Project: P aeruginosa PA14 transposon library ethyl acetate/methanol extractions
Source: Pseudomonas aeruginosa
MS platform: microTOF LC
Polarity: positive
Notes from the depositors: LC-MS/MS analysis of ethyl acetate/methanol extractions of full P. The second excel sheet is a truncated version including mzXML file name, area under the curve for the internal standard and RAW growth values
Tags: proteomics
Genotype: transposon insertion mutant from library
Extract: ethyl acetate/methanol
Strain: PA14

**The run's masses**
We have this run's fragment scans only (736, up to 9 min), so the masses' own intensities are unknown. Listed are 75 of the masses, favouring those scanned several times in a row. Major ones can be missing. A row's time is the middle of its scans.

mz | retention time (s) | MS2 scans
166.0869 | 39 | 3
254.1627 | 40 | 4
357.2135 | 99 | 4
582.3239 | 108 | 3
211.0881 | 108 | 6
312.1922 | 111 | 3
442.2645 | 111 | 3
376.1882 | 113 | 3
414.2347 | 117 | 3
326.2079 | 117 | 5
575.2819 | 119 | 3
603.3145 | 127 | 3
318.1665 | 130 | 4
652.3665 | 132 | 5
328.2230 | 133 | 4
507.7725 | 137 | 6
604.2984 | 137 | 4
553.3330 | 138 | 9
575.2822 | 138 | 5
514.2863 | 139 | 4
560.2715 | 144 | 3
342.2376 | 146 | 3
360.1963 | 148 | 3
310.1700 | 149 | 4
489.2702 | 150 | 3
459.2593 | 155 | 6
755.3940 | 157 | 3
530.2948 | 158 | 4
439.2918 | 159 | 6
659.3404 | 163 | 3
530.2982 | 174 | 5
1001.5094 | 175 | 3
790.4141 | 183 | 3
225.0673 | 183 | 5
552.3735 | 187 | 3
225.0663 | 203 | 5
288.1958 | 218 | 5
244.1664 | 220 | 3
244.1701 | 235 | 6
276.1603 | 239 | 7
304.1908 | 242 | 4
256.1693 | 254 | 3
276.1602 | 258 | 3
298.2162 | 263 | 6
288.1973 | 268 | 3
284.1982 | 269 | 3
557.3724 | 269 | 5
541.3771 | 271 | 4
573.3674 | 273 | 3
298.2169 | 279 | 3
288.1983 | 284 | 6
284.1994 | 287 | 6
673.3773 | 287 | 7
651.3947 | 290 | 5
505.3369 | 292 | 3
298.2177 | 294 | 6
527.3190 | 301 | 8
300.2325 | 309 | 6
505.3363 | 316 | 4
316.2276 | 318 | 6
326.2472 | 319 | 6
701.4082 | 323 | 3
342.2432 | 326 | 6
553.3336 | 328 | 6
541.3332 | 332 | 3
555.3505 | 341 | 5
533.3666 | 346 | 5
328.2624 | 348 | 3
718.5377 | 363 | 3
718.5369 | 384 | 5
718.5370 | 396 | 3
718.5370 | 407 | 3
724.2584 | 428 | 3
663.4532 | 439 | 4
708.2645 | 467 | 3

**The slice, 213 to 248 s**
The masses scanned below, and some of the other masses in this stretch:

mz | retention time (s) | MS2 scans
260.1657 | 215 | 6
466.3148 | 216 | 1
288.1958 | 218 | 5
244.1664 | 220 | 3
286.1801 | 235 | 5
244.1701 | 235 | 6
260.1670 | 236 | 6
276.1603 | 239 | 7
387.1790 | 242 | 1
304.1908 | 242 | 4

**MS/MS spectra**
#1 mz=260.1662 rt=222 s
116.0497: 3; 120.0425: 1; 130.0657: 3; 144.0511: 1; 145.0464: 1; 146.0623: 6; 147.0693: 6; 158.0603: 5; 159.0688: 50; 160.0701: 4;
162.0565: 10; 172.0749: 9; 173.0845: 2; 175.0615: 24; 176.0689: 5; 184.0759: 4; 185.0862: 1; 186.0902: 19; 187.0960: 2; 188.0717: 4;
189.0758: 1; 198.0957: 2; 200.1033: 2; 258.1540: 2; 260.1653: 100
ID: Probably not a sample metabolite as such: calcium adduct ion, CaC15H26N+. (p = 0.70)

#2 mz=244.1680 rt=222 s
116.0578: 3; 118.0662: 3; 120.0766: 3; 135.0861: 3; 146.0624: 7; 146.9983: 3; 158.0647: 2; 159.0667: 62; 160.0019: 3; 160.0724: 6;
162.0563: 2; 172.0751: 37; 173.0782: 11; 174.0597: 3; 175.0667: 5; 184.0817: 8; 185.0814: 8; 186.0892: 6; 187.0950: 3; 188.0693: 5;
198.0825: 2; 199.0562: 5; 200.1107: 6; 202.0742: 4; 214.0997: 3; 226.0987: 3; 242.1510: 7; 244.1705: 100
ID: Likely HHQ, CCCCCCCc1cc(=O)c2ccccc2[nH]1 (C16H21NO, [M+H]+). (p = 0.82).
Possible structures for C16H21NO [M+H]+ (probability): HHQ, CCCCCCCc1cc(=O)c2ccccc2[nH]1 0.82; other 0.18
Assigned peaks: 118.0662 C8H8N+; 172.0751 C11H10NO+ (C5H12 lost); 186.0892 C12H12NO+ (C4H10 lost); 244.1705 C16H22NO+ precursor

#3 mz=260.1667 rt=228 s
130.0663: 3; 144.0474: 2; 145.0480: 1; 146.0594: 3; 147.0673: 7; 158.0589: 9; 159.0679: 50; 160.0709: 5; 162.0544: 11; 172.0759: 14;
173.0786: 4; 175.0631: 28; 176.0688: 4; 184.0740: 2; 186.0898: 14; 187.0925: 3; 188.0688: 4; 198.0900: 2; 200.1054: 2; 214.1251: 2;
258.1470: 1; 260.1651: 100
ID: Probably not a sample metabolite as such: calcium adduct ion, CaC15H26N+. (p = 0.70)

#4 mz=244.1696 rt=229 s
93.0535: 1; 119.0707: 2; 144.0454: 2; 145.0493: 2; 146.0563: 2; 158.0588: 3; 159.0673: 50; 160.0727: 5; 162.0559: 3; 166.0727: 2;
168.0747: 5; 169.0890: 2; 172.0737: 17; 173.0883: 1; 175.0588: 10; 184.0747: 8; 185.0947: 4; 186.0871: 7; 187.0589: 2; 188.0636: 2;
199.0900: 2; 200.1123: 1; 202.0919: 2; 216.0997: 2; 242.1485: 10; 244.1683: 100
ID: Best ion formula, uncertain: C16H22NO+. A better scan would help confirm this. (p = 0.84).
Assigned peaks: 144.0454 C9H6NO+; 158.0588 C10H8NO+ (C6H14 lost); 172.0737 C11H10NO+ (C5H12 lost); 185.0947 C13H13O+ (C3H9N lost); 244.1683 C16H22NO+ precursor

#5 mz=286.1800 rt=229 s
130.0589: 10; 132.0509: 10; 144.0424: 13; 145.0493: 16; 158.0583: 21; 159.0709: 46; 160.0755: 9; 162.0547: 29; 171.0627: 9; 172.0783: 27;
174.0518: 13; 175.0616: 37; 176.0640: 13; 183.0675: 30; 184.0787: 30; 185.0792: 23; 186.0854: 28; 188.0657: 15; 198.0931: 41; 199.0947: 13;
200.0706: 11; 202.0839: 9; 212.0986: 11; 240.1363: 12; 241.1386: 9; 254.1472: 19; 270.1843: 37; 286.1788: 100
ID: [M+H]+ of C18H23NO2; best candidate, uncertain: CCCCCC=CCc1c(C)c(O)c2ccccc2[n+]1[O-].

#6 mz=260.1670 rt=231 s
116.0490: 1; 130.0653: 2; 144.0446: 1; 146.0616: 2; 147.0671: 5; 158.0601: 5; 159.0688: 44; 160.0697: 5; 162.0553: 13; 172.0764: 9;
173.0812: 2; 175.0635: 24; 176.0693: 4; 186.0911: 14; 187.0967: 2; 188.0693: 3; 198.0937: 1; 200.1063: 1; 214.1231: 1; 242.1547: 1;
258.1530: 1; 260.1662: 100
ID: Probably not a sample metabolite as such: calcium adduct ion, CaC15H26N+. (p = 0.70)

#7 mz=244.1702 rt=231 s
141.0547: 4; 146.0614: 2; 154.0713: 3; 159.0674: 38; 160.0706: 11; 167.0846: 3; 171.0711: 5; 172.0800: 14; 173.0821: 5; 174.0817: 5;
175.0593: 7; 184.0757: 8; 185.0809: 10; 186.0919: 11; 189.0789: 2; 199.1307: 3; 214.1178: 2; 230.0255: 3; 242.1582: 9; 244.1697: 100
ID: Likely HHQ, CCCCCCCc1cc(=O)c2ccccc2[nH]1 (C16H21NO, [M+H]+).

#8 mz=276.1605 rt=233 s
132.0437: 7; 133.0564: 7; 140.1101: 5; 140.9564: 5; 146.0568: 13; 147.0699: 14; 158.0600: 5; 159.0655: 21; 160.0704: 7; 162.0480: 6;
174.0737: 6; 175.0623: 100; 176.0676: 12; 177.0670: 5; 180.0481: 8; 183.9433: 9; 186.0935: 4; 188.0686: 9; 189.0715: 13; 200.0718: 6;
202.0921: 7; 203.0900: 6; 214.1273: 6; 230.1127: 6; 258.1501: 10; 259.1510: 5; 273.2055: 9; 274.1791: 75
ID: Composition C16H22NO3+; not identified further.

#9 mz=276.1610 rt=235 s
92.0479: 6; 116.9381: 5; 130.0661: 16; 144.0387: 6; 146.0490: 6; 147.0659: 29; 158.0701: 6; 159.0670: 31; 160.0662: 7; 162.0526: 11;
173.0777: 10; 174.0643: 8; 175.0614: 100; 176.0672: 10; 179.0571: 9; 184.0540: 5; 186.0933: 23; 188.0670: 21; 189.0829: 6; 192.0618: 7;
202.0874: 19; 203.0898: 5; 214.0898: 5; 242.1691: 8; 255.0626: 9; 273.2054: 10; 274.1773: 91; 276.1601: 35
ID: Best ion formula, uncertain: C16H22NO3+. (p = 0.72).
Assigned peaks: 92.0479 C6H6N+; 130.0661 C9H8N+; 186.0933 C12H12NO+ (C4H10O2 lost); 202.0874 C12H12NO2+ (C4H10O lost); 276.1601 C16H22NO3+ precursor

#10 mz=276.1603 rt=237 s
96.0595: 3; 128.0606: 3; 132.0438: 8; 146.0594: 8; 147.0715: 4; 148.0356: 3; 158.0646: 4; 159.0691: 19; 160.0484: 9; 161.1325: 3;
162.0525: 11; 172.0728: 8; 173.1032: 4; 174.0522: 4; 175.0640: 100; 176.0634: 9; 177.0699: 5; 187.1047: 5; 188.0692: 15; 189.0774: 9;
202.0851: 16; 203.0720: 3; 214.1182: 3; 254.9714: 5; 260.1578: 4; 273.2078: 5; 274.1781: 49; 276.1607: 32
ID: C16H22NO3+; most likely C16H21NO3 as [M+H]+. No structure assigned. (p = 0.86).
Possible structures (probability): 2-heptyl-1,3-dihydroxyquinolin-4-one, CCCCCCCc1c(O)c(=O)c2ccccc2n1O as [M+H]+ 0.14; 1-hydroxy-2-(7-hydroxyheptyl)quinolin-1-ium-4-ol, OCCCCCCCc1cc(O)c2ccccc2[n+]1O as [M+H]+ 0.11; 3-hydroxy-2-(7-hydroxyheptyl)-1H-quinolin-4-one, OCCCCCCCc1nc2ccccc2c(O)c1O as [M+H]+ (in silico) 0.11; other 0.64
Assigned peaks: 132.0438 C8H6NO+; 146.0594 C9H8NO+; 188.0692 C11H10NO2+ (C5H12O lost); 202.0851 C12H12NO2+ (C4H10O lost); 276.1607 C16H22NO3+ precursor

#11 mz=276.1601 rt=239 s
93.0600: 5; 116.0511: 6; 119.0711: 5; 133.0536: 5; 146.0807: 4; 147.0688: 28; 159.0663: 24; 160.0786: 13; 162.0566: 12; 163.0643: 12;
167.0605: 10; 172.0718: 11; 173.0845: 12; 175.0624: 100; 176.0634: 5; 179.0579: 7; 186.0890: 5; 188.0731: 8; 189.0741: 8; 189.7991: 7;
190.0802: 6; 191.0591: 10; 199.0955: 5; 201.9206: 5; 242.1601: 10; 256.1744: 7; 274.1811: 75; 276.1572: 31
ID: Best ion formula, uncertain: C16H22NO3+. (p = 0.57).
Possible structures for C16H21NO3 [M+H]+ (probability): 3-hydroxy-2-(7-hydroxyheptyl)-1H-quinolin-4-one, OCCCCCCCc1nc2ccccc2c(O)c1O (in silico) 0.11; other 0.89
Assigned peaks: 116.0511 C8H6N+; 119.0711 C5H11O3+; 146.0807 C6H12NO3+; 162.0566 C9H8NO2+; 276.1572 C16H22NO3+ precursor

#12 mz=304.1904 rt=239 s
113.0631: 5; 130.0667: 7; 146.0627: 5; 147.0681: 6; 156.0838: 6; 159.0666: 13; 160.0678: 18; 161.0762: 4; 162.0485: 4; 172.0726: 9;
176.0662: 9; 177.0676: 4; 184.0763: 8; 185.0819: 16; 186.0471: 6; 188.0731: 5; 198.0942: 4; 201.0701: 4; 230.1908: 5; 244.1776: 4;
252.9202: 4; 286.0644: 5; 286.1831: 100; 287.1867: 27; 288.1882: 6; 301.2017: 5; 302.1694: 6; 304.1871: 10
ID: Best ion formula, uncertain: C18H26NO3+. A better scan would help confirm this. (p = 0.79).
Assigned peaks: 130.0667 C9H8N+; 230.1908 C16H24N+ (C2H2O3 lost); 286.1831 C18H24NO2+ (H2O lost); 304.1871 C18H26NO3+ precursor

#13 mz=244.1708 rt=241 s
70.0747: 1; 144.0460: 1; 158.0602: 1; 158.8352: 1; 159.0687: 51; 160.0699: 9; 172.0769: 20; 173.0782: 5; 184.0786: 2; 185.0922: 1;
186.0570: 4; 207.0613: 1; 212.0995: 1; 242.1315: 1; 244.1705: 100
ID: Likely HHQ, CCCCCCCc1cc(=O)c2ccccc2[nH]1 (C16H21NO, [M+H]+). A better scan would help confirm this. (p = 0.85).
Possible structures for C16H21NO [M+H]+ (probability): HHQ, CCCCCCCc1cc(=O)c2ccccc2[nH]1 0.85; other 0.15
Assigned peaks: 172.0769 C11H10NO+ (C5H12 lost); 244.1705 C16H22NO+ precursor

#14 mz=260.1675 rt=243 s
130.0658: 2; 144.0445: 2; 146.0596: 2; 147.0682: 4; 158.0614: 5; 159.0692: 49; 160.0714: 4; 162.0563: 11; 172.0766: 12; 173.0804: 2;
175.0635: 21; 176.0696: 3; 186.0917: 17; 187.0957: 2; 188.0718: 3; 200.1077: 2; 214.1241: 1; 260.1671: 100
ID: Probably not a sample metabolite as such: calcium adduct ion, CaC15H26N+. (p = 0.70)

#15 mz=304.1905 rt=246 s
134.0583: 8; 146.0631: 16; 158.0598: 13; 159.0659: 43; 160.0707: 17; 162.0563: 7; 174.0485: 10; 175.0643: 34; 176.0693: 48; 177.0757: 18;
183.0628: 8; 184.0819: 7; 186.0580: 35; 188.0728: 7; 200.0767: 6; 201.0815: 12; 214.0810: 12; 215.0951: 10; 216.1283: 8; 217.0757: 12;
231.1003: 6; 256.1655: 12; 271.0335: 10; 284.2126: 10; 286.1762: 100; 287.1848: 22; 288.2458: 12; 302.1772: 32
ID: Composition C18H26NO3+; not identified further.

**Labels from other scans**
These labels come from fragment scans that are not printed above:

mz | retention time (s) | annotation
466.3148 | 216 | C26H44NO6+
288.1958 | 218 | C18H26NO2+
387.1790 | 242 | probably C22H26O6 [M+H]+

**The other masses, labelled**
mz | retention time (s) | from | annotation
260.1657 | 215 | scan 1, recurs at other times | probably a calcium adduct ion (perhaps background, or a peak's tail)
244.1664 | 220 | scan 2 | likely HHQ, C16H21NO [M+H]+
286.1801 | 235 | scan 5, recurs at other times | tentatively CCCCCC=CCc1c(C)c(O)c2ccccc2[n+]1[O-], C18H23NO2 [M+H]+ (perhaps background, or a peak's tail)
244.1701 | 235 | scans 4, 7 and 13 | likely HHQ, C16H21NO [M+H]+
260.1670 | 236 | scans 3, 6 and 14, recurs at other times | probably a calcium adduct ion (perhaps background, or a peak's tail)
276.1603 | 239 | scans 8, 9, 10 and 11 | probably C16H21NO3 [M+H]+
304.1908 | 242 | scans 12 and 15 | tentatively C18H26NO3+